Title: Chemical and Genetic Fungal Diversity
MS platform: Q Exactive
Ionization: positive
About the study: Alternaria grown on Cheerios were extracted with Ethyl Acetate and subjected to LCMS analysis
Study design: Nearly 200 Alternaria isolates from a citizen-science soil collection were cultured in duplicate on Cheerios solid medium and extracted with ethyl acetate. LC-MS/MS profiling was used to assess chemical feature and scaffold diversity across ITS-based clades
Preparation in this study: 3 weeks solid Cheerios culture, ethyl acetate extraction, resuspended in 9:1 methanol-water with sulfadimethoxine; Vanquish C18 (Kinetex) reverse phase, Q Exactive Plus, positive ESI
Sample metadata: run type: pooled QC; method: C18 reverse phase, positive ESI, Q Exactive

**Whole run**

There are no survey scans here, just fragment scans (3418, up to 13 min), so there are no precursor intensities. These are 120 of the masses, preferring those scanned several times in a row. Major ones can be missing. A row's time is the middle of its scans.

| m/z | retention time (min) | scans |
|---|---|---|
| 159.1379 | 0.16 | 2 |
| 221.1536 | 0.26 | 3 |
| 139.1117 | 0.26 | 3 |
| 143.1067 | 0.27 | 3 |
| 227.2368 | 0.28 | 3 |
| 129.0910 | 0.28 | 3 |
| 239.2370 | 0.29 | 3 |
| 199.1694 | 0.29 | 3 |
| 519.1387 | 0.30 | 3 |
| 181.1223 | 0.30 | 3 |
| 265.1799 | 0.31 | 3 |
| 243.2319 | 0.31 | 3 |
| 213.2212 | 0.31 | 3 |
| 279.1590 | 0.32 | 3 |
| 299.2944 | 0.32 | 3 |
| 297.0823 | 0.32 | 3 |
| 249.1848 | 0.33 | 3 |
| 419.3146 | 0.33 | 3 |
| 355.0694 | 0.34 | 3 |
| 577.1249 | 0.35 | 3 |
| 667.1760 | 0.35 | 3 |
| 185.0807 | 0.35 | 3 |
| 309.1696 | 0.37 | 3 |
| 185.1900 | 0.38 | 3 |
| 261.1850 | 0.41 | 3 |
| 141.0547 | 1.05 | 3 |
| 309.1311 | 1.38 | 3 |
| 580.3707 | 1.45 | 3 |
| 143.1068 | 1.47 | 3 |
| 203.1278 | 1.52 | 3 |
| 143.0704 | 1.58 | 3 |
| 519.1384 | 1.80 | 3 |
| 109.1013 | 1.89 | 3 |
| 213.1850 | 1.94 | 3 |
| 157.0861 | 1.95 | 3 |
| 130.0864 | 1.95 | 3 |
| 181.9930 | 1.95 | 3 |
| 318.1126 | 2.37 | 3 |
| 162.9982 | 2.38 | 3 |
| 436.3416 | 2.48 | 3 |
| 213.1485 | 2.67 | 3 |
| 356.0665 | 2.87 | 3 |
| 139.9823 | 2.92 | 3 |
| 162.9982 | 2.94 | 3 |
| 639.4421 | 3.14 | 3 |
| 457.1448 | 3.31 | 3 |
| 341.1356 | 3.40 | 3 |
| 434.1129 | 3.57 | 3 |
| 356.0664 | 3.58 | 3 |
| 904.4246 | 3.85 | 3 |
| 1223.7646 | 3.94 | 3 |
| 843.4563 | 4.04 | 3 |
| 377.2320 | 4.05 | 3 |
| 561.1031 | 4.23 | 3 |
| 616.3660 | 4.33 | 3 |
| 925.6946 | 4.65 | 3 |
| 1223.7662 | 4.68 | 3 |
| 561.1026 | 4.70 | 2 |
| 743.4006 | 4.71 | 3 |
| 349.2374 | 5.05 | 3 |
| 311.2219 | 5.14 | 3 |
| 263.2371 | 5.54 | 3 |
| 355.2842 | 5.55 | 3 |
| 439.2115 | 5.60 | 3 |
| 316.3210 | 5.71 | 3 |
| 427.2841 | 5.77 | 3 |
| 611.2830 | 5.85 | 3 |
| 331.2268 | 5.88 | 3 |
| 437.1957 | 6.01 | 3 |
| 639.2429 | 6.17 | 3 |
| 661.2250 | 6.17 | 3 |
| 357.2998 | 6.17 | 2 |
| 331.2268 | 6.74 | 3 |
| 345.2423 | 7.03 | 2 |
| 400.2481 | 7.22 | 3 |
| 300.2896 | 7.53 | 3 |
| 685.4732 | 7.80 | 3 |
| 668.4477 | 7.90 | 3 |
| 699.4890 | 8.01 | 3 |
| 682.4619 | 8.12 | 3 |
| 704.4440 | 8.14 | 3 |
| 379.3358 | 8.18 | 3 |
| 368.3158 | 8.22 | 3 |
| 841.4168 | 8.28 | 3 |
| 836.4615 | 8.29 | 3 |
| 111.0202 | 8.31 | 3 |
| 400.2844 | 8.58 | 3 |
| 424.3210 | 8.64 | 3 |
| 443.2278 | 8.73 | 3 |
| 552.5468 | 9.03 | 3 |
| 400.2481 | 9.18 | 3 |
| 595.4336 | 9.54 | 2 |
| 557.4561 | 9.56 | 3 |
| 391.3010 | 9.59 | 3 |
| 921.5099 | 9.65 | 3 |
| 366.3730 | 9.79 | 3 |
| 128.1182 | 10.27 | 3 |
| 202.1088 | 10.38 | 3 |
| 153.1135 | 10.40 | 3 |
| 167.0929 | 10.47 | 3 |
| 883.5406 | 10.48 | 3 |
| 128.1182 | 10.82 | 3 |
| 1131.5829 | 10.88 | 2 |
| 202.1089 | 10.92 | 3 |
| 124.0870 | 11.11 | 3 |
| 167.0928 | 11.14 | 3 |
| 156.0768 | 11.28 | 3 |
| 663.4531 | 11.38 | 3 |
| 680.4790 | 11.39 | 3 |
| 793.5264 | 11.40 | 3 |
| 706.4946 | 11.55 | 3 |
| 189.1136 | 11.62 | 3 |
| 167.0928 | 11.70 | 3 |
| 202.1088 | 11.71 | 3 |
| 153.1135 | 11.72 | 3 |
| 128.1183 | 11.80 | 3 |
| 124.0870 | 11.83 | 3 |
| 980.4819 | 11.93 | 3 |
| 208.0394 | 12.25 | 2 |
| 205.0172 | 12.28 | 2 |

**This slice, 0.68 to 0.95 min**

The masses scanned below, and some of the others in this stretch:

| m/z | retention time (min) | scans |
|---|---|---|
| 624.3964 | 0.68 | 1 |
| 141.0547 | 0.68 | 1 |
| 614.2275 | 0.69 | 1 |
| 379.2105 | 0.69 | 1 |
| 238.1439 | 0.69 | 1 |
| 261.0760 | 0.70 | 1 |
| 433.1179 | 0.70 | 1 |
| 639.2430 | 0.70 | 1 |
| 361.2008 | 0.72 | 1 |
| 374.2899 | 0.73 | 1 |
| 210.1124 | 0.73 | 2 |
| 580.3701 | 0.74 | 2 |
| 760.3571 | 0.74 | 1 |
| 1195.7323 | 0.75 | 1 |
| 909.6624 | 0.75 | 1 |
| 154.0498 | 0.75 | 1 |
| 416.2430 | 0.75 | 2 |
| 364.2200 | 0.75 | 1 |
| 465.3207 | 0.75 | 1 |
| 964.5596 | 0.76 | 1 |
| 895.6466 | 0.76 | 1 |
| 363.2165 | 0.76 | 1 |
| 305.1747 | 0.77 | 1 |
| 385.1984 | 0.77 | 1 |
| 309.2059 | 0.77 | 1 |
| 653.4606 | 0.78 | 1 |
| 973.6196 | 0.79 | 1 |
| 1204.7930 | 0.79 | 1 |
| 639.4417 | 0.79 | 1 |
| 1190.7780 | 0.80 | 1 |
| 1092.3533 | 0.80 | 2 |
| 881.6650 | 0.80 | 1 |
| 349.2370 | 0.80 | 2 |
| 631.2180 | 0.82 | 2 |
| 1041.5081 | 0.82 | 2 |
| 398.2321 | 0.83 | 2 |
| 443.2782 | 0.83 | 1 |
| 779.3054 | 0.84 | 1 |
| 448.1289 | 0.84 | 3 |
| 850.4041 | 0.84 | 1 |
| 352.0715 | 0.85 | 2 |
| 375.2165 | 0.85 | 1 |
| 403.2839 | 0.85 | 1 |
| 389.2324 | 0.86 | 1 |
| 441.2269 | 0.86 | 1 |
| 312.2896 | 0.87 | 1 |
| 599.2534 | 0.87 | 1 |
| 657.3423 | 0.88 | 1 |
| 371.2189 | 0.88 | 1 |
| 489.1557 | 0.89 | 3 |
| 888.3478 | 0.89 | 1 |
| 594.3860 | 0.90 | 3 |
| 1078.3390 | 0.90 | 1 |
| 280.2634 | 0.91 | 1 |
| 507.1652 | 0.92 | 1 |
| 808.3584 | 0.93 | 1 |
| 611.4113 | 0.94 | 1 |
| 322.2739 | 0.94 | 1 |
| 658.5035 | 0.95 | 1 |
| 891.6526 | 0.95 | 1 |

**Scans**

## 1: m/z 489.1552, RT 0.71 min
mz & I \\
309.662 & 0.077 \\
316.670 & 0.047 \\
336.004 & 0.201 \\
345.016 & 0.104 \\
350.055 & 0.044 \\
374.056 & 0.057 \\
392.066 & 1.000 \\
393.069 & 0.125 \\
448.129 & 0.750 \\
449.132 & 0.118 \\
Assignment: No confident match or formula.

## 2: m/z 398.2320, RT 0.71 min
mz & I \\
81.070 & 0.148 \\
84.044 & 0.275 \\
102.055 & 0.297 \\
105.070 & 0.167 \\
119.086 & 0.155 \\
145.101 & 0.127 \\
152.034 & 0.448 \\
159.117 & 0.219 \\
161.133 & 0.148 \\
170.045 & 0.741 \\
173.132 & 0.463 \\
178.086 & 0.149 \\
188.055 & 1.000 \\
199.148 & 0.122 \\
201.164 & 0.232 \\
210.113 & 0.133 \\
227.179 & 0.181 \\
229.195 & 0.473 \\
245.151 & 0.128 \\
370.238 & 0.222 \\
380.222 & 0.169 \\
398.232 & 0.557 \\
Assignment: Likely formula C24H31NO4 ([M+H]+, ion C24H32NO4+). Estimated probability 0.92. Likely class: Pyrrolines.
Peaks:
398.232 C24H32NO4+ (precursor)
380.222 C24H30NO3+ (loss of H2O)
370.238 C23H32NO3+ (loss of CO)
229.195 C17H25+
227.179 C17H23+
210.113 C11H16NO3+
201.164 C15H21+
199.148 C15H19+
178.086 C10H12NO2+
173.132 C13H17+
170.045 C7H8NO4+
161.133 C12H17+
159.117 C12H15+
152.034 C7H6NO3+
145.101 C11H13+
119.086 C9H11+
105.070 C8H9+
102.055 C4H8NO2+
84.044 C4H6NO+
81.070 C6H9+
Possible structures for C24H31NO4 [M+H]+ (probability):
Altercrasin E, CC=CC1C=C2C=CC3CC(C)CCC3C2(C)C(=O)C12C(=O)NC(C(C)O)C2=O, p=15%
CC=CC=CC1C=CC2CC(C)C=CC2C1(C)C(O)=C1C(=O)NC(C(C)O)C1=O (in silico), p=10%
something else, p=75%

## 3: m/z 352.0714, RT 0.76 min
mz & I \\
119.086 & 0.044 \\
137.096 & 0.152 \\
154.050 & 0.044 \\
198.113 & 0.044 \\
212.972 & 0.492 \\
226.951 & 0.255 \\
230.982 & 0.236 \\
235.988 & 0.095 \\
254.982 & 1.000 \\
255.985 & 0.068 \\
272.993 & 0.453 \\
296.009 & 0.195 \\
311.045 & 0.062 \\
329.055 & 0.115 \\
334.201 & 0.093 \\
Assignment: Probably not a sample metabolite as such: iron adduct ion, FeC14H20N2O5+. Estimated probability 0.51.

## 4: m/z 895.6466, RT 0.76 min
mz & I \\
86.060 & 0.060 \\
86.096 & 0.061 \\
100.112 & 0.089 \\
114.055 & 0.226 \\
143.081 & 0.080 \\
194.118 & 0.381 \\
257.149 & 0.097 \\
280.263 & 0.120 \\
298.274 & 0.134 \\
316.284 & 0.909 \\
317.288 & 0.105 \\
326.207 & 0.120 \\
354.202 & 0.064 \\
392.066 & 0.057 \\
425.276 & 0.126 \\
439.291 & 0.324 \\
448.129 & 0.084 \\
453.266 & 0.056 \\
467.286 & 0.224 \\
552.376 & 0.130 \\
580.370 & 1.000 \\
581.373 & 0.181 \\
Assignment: Fragments with one fitting formula: 143.081 C6H11N2O2+, 114.055 C5H8NO2+, 100.112 C6H14N+, 86.096 C5H12N+, 86.060 C4H8NO+.

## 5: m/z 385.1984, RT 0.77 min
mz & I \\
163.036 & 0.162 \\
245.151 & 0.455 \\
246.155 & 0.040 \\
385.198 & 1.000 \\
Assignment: Likely formula C21H30O5 ([M+Na]+, ion C21H30NaO5+). Estimated probability 0.72.
Peaks:
385.198 C21H30NaO5+ (precursor)
245.151 C14H22NaO2+
163.036 C7H8NaO3+
Possible structures for C21H30O5 [M+Na]+ (probability):
Talarolutin A, CC1CC(=O)C2=C(O1)OC1(C)CCC3C(C)(C)C(O)CC(=O)C3(C)C1C2, p=6%
CC1CC(=O)C2=C(O1)OC1(C)CCC3(O)C(C)(C)CCC(=O)C3(C)C1C2, p=4%
something else, p=90%

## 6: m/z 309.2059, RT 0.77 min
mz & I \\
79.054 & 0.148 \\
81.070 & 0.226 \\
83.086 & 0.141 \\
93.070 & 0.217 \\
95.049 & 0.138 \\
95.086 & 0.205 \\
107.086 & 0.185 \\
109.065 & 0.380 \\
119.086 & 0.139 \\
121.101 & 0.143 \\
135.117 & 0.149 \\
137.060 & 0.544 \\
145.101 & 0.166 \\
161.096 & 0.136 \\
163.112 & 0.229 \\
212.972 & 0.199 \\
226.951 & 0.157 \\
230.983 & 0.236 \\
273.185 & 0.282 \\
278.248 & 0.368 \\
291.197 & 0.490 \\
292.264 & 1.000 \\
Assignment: The ion is C18H29O4+. Estimated probability 0.99.
Peaks:
273.185 C18H25O2+ (loss of 2 H2O)
163.112 C11H15O+
161.096 C11H13O+
145.101 C11H13+
137.060 C8H9O2+
135.117 C10H15+
119.086 C9H11+
109.065 C7H9O+
107.086 C8H11+
95.086 C7H11+
95.049 C6H7O+
93.070 C7H9+
83.086 C6H11+
81.070 C6H9+
79.054 C6H7+

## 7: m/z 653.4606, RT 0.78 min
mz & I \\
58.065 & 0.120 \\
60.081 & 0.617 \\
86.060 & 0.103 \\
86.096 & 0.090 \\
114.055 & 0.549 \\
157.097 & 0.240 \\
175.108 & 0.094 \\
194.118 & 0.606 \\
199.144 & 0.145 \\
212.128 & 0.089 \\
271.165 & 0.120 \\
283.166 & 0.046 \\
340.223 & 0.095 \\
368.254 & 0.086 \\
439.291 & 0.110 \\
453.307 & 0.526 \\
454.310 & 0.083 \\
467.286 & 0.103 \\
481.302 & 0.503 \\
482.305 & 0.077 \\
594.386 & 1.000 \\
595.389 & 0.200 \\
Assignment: Best ion formula, uncertain: C33H61N6O7+. Estimated probability 0.70.
Peaks:
594.386 C30H52N5O7+ (loss of C3H9N)
481.302 C24H41N4O6+
467.286 C23H39N4O6+
453.307 C23H41N4O5+
439.291 C22H39N4O5+
368.254 C19H34N3O4+
340.223 C17H30N3O4+
271.165 C13H23N2O4+
212.128 C11H18NO3+
199.144 C10H19N2O2+
194.118 C11H16NO2+
175.108 C7H15N2O3+
157.097 C7H13N2O2+
114.055 C5H8NO2+
86.096 C5H12N+
86.060 C4H8NO+
60.081 C3H10N+
58.065 C3H8N+

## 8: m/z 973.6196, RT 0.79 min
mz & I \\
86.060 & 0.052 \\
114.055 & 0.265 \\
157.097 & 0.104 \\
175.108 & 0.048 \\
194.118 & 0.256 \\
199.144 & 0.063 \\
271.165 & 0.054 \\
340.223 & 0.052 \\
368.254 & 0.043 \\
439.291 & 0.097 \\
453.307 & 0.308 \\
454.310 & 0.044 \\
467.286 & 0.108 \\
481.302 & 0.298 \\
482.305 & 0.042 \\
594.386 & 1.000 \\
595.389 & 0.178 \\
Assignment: Fragments with one fitting formula: 157.097 C7H13N2O2+, 114.055 C5H8NO2+, 86.060 C4H8NO+.

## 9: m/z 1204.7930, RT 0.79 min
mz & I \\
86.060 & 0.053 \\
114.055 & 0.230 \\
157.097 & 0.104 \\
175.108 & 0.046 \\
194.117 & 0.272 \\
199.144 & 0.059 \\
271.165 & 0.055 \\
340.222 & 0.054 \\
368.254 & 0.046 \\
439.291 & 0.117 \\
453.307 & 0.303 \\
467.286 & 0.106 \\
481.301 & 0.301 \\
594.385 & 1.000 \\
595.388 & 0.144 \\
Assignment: Likely formula C30H51N5O7 ([2M+NH4]+, ion C60H106N11O14+). Estimated probability 0.93. Likely class: Peptidomimetics. This ion alone may not settle the call.
Peaks:
368.254 C19H34N3O4+
340.222 C17H30N3O4+
271.165 C13H23N2O4+
199.144 C10H19N2O2+
194.117 C11H16NO2+
175.108 C7H15N2O3+
157.097 C7H13N2O2+
114.055 C5H8NO2+
86.060 C4H8NO+

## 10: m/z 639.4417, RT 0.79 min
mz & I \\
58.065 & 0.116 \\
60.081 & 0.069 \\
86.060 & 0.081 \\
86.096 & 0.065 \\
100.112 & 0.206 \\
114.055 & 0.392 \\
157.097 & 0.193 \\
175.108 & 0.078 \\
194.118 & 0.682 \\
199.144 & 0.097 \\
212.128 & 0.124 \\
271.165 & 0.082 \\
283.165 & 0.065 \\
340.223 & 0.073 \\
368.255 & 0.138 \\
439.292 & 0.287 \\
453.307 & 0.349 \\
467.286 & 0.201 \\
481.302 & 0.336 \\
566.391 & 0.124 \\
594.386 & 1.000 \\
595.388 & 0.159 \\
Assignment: Best ion formula, uncertain: C32H59N6O7+. Estimated probability 0.63.
Peaks:
594.386 C30H52N5O7+ (loss of C2H7N)
566.391 C29H52N5O6+ (loss of C3H7NO)
481.302 C24H41N4O6+
467.286 C23H39N4O6+
453.307 C23H41N4O5+
439.292 C22H39N4O5+
368.255 C19H34N3O4+
340.223 C17H30N3O4+
283.165 C14H23N2O4+
271.165 C13H23N2O4+
212.128 C11H18NO3+
199.144 C10H19N2O2+
194.118 C11H16NO2+
175.108 C7H15N2O3+
157.097 C7H13N2O2+
114.055 C5H8NO2+
100.112 C6H14N+
86.096 C5H12N+
86.060 C4H8NO+
60.081 C3H10N+
58.065 C3H8N+

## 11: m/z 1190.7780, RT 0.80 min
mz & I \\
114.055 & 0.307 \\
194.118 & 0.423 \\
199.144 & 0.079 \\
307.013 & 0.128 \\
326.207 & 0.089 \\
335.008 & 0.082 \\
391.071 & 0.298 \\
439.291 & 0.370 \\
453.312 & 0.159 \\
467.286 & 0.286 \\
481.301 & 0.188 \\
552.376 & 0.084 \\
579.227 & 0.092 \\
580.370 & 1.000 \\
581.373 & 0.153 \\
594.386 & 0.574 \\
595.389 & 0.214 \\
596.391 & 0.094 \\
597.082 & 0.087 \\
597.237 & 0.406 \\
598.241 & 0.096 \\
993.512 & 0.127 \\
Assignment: Fragments with one fitting formula: 114.055 C5H8NO2+.

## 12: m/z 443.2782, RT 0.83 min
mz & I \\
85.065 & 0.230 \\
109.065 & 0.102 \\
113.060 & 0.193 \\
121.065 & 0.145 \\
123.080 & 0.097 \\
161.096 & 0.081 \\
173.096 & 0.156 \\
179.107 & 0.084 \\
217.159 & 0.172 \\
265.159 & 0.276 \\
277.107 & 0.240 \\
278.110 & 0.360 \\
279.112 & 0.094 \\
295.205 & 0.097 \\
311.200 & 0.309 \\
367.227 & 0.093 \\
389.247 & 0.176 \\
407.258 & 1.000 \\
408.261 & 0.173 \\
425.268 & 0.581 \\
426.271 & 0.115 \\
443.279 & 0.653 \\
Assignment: Likely formula C27H38O5 ([M+H]+, ion C27H39O5+). Estimated probability 0.81.
Peaks:
443.279 C27H39O5+ (precursor)
425.268 C27H37O4+ (loss of H2O)
407.258 C27H35O3+ (loss of 2 H2O)
389.247 C27H33O2+ (loss of 3 H2O)
367.227 C24H31O3+ (loss of C3H8O2)
311.200 C21H27O2+
295.205 C21H27O+
277.107 C15H17O5+
265.159 C19H21O+
217.159 C15H21O+
179.107 C11H15O2+
173.096 C12H13O+
161.096 C11H13O+
123.080 C8H11O+
121.065 C8H9O+
113.060 C6H9O2+
109.065 C7H9O+
85.065 C5H9O+
Possible structures for C27H38O5 [M+H]+ (probability):
CC1CCC2(OC1)OC1CC3C4CC=C5CC(=O)CCC5(C)C4CC(=O)C3(C)C1(O)C2C, p=13%
something else, p=87%

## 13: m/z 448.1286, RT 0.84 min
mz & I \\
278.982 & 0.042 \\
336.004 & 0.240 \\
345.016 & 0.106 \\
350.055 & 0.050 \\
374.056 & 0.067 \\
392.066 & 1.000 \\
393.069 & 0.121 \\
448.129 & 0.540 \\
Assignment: Reads as metal adduct ion. Estimated probability 0.50.

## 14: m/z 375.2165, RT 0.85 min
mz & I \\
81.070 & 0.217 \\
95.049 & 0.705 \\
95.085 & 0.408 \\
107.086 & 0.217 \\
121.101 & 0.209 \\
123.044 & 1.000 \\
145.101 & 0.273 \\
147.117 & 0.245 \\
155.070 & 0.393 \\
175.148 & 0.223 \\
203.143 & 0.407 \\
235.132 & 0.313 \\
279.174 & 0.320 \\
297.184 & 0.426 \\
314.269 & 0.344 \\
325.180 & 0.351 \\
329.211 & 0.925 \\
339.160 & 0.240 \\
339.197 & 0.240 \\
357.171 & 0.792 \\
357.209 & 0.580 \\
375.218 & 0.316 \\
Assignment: Likely formula C22H30O5 ([M+H]+, ion C22H31O5+). Estimated probability 0.96. Likely class: Prenol lipids.
Peaks:
375.218 C22H31O5+ (precursor)
329.211 C21H29O3+ (loss of CH2O2)
325.180 C21H25O3+
297.184 C20H25O2+ (loss of C2H6O3)
279.174 C20H23O+
203.143 C14H19O+
175.148 C13H19+
155.070 C8H11O3+
147.117 C11H15+
145.101 C11H13+
123.044 C7H7O2+
107.086 C8H11+
95.085 C7H11+
95.049 C6H7O+
81.070 C6H9+

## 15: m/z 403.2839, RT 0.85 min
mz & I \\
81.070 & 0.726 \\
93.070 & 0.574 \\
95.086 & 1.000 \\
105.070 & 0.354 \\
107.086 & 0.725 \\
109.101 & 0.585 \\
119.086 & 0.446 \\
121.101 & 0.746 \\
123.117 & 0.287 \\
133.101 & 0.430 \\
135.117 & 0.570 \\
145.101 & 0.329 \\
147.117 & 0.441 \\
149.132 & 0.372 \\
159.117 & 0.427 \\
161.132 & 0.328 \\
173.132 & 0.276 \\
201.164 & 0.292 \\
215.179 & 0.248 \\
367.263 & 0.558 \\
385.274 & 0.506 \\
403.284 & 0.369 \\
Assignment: [M+H]+ of C25H38O4; best candidate, uncertain: terpestacin, CC1=CCC2(C)C(=O)C(O)=C(C(C)CO)C2CC=C(C)C(O)CCC(C)=CCC1. Estimated probability 0.51.
Peaks:
403.284 C25H39O4+ (precursor)
385.274 C25H37O3+ (loss of H2O)
367.263 C25H35O2+ (loss of 2 H2O)
215.179 C16H23+
201.164 C15H21+
173.132 C13H17+
161.132 C12H17+
159.117 C12H15+
149.132 C11H17+
147.117 C11H15+
145.101 C11H13+
135.117 C10H15+
133.101 C10H13+
123.117 C9H15+
119.086 C9H11+
109.101 C8H13+
107.086 C8H11+
105.070 C8H9+
95.086 C7H11+
93.070 C7H9+
81.070 C6H9+
Possible structures for C25H38O4 [M+H]+ (probability):
terpestacin, CC1=CCC2(C)C(=O)C(O)=C(C(C)CO)C2CC=C(C)C(O)CCC(C)=CCC1, p=51%
something else, p=49%

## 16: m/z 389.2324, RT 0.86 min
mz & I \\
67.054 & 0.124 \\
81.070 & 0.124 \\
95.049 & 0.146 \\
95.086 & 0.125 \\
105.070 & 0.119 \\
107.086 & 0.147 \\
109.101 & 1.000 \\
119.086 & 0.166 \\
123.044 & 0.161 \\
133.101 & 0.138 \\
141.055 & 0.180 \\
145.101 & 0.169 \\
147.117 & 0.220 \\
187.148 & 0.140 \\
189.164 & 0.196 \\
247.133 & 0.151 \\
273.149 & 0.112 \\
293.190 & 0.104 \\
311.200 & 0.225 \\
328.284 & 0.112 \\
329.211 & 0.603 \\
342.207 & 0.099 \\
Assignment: Likely formula C23H32O5 ([M+H]+, ion C23H33O5+). Estimated probability 0.88. Likely class: Prenol lipids.
Peaks:
329.211 C21H29O3+ (loss of C2H4O2)
311.200 C21H27O2+ (loss of C2H6O3)
293.190 C21H25O+
273.149 C17H21O3+
247.133 C15H19O3+
189.164 C14H21+
187.148 C14H19+
147.117 C11H15+
145.101 C11H13+
141.055 C7H9O3+
133.101 C10H13+
123.044 C7H7O2+
119.086 C9H11+
109.101 C8H13+
107.086 C8H11+
105.070 C8H9+
95.086 C7H11+
95.049 C6H7O+
81.070 C6H9+
67.054 C5H7+
Possible structures for C23H32O5 [M+H]+ (probability):
Tricycloalternarene b, CC(=O)OCC(C)=CCCC(C)C1=CCC2(C)OC3=C(CC12)C(=O)C(O)CC3, p=11%
CC(=O)OC(C)(C)C=CCC(C)C1=CCC2(C)OC3=C(CC12)C(=O)C(O)CC3 (in silico), p=4%
CC(=O)OCC(C)=CCCC(C)C1=CCC2(C)OC3=C(CC12)C(=O)CCC3O (in silico), p=4%
something else, p=81%

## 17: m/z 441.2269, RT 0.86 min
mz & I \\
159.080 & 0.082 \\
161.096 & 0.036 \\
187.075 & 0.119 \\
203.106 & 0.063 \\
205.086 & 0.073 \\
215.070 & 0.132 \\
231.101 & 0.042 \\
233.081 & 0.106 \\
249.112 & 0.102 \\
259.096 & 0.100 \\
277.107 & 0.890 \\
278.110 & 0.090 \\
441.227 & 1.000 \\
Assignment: The ion is C26H33O6+. Estimated probability 0.97.
Peaks:
441.227 C26H33O6+ (precursor)
277.107 C15H17O5+
259.096 C15H15O4+
249.112 C14H17O4+
233.081 C13H13O4+
231.101 C14H15O3+
215.070 C13H11O3+
205.086 C12H13O3+
203.106 C13H15O2+
187.075 C12H11O2+
161.096 C11H13O+
159.080 C11H11O+

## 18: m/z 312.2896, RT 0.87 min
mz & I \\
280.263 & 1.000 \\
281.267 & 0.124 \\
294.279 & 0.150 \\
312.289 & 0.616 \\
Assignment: The ion is C19H38NO2+. Estimated probability 1.00.
Peaks:
312.289 C19H38NO2+ (precursor)
294.279 C19H36NO+ (loss of H2O)
280.263 C18H34NO+ (loss of CH4O)

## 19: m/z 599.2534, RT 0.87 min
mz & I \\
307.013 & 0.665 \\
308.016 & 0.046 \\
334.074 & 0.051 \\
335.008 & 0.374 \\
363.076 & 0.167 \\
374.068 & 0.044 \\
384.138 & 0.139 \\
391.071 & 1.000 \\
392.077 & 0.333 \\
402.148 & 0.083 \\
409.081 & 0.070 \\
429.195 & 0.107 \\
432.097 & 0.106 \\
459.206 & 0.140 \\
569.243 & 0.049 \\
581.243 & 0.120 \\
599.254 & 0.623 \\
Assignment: Tentative formulas, best first: C30H39N4O7S+, score 0.30. Neutral losses: H2O to 581.243.

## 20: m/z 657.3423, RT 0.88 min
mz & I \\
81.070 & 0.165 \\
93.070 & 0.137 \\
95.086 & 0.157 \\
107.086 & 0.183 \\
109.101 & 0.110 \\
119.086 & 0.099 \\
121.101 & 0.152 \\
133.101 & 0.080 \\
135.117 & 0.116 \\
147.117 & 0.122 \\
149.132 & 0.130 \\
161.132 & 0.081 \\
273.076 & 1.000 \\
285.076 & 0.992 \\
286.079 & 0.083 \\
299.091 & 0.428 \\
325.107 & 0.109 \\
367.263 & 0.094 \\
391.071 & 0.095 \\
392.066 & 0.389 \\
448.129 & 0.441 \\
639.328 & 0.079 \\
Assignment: Best ion formula, uncertain: C40H49O8+. Estimated probability 0.57.
Peaks:
367.263 C25H35O2+
325.107 C19H17O5+
299.091 C17H15O5+
285.076 C16H13O5+
273.076 C15H13O5+
161.132 C12H17+
149.132 C11H17+
147.117 C11H15+
135.117 C10H15+
133.101 C10H13+
119.086 C9H11+
109.101 C8H13+
107.086 C8H11+
95.086 C7H11+
93.070 C7H9+
81.070 C6H9+

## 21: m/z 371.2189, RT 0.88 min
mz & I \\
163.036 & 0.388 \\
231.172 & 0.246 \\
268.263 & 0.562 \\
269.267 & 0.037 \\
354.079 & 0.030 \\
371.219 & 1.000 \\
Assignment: Best ion formula, uncertain: C21H32NaO4+. Estimated probability 0.80.
Peaks:
371.219 C21H32NaO4+ (precursor)
231.172 C14H24NaO+
163.036 C7H8NaO3+

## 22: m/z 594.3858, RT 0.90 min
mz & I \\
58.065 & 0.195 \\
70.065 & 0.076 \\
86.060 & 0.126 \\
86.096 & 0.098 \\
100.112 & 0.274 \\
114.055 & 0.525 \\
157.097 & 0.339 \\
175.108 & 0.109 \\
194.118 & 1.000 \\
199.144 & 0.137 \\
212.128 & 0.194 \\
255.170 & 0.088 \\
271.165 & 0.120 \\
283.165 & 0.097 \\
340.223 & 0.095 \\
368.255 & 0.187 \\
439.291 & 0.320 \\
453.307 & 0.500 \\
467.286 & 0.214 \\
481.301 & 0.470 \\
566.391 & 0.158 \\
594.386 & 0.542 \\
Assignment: The ion is C30H52N5O7+. Estimated probability 1.00. Likely class: Peptidomimetics.
Peaks:
594.386 C30H52N5O7+ (precursor)
566.391 C29H52N5O6+ (loss of CO)
481.301 C24H41N4O6+
467.286 C23H39N4O6+
453.307 C23H41N4O5+
439.291 C22H39N4O5+
368.255 C19H34N3O4+
340.223 C17H30N3O4+
283.165 C14H23N2O4+
271.165 C13H23N2O4+
255.170 C13H23N2O3+
212.128 C11H18NO3+
199.144 C10H19N2O2+
194.118 C11H16NO2+
175.108 C7H15N2O3+
157.097 C7H13N2O2+
114.055 C5H8NO2+
100.112 C6H14N+
86.096 C5H12N+
86.060 C4H8NO+
70.065 C4H8N+
58.065 C3H8N+

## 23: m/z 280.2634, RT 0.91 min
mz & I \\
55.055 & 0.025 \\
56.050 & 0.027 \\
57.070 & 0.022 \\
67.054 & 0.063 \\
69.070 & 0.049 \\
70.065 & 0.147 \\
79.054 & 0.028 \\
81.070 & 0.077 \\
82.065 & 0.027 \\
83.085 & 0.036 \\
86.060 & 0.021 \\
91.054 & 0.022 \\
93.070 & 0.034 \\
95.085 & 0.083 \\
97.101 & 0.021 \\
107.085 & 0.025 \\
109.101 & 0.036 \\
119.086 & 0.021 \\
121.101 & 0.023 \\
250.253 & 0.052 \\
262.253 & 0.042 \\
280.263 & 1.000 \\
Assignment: The ion is C18H34NO+. Estimated probability 0.98.
Peaks:
280.263 C18H34NO+ (precursor)
262.253 C18H32N+ (loss of H2O)
250.253 C17H32N+ (loss of CH2O)
119.086 C9H11+
109.101 C8H13+
107.085 C8H11+
97.101 C7H13+
95.085 C7H11+
93.070 C7H9+
91.054 C7H7+
86.060 C4H8NO+
83.085 C6H11+
82.065 C5H8N+
81.070 C6H9+
79.054 C6H7+
70.065 C4H8N+
69.070 C5H9+
67.054 C5H7+
57.070 C4H9+
56.050 C3H6N+
55.055 C4H7+

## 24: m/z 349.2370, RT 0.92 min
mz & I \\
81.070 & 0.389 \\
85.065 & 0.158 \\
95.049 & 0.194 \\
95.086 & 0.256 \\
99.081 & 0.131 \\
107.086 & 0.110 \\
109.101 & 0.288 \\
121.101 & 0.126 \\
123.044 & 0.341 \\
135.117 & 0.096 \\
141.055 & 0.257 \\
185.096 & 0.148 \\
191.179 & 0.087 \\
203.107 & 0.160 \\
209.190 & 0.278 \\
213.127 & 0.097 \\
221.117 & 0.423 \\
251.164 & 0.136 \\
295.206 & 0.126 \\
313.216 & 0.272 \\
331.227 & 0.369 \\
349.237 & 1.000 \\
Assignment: The ion is C21H33O4+. Estimated probability 1.00. Likely class: Prenol lipids.
Peaks:
349.237 C21H33O4+ (precursor)
331.227 C21H31O3+ (loss of H2O)
313.216 C21H29O2+ (loss of 2 H2O)
295.206 C21H27O+ (loss of 3 H2O)
251.164 C15H23O3+ (loss of C6H10O)
221.117 C13H17O3+
209.190 C14H25O+
203.107 C13H15O2+
191.179 C14H23+
185.096 C13H13O+
141.055 C7H9O3+
135.117 C10H15+
123.044 C7H7O2+
109.101 C8H13+
107.086 C8H11+
99.081 C6H11O+
95.086 C7H11+
95.049 C6H7O+
85.065 C5H9O+
81.070 C6H9+

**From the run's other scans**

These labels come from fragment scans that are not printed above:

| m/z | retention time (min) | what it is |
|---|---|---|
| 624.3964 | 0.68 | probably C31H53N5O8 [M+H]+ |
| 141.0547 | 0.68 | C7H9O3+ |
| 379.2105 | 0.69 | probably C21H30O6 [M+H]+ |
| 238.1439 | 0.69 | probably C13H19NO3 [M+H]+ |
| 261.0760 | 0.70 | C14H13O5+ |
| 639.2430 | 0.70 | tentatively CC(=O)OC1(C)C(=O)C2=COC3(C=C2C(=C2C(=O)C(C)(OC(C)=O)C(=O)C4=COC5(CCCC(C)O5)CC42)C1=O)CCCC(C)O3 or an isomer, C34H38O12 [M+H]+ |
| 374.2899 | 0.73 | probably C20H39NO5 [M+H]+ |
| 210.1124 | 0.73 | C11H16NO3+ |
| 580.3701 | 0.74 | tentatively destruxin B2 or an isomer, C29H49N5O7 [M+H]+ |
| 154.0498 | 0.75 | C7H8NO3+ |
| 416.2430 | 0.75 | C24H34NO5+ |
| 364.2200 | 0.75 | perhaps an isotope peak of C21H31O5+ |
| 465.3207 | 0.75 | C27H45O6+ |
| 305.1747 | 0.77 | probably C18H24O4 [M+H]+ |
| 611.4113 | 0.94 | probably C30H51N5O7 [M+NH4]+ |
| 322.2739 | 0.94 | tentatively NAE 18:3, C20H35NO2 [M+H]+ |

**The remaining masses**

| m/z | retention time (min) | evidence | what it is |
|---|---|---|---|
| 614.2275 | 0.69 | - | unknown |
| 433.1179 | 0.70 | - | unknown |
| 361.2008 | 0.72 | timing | probably [M+H-H2O]+ of the molecule that gives 379.2105 (C21H30O6) |
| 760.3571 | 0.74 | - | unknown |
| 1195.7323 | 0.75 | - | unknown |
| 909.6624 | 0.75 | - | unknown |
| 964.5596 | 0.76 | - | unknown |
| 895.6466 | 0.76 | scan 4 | unknown |
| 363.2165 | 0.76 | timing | probably [M+H]+ of the molecule that gives 385.1984 (C21H30O5) |
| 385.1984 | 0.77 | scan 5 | probably C21H30O5 [M+Na]+ |
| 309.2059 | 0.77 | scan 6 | C18H29O4+ |
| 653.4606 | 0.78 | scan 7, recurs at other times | tentatively C33H61N6O7+ (perhaps background, or a peak's tail) |
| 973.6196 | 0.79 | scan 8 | unknown |
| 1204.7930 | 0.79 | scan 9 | probably C30H51N5O7 [2M+NH4]+ |
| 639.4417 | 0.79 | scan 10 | tentatively C32H59N6O7+ |
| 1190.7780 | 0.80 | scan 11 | unknown |
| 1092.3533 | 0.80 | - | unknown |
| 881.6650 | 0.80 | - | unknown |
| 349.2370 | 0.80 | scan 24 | C21H33O4+ |
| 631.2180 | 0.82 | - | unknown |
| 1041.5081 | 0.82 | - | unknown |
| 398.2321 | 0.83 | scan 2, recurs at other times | probably C24H31NO4 [M+H]+ (perhaps background, or a peak's tail) |
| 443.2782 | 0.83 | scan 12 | probably C27H38O5 [M+H]+ |
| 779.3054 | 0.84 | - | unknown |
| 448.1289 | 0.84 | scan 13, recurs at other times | probably a metal adduct ion (perhaps background, or a peak's tail) |
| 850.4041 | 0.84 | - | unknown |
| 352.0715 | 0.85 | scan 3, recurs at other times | probably an iron adduct ion (perhaps background, or a peak's tail) |
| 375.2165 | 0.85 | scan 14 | probably C22H30O5 [M+H]+ |
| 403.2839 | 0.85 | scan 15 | tentatively terpestacin, C25H38O4 [M+H]+ |
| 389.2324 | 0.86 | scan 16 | probably C23H32O5 [M+H]+ |
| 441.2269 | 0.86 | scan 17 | C26H33O6+ |
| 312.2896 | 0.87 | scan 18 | C19H38NO2+ |
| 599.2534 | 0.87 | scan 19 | unknown |
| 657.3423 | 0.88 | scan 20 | tentatively C40H49O8+ |
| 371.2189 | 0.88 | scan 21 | tentatively C21H32NaO4+ |
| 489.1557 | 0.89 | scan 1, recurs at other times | unknown (perhaps background, or a peak's tail) |
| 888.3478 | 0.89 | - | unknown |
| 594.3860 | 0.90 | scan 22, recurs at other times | C30H52N5O7+ (perhaps background, or a peak's tail) |
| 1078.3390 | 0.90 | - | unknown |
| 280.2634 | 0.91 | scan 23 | C18H34NO+ |
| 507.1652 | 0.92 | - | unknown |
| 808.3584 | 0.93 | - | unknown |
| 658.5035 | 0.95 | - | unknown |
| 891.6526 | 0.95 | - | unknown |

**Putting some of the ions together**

- At 0.69 min, 2 masses probably come from one molecule, C21H30O6: 379.2105 [M+H]+ and 361.2008 [M+H-H2O]+.
- At 0.77 min, 2 masses probably come from one molecule, C21H30O5: 385.1984 [M+Na]+ and 363.2165 [M+H]+.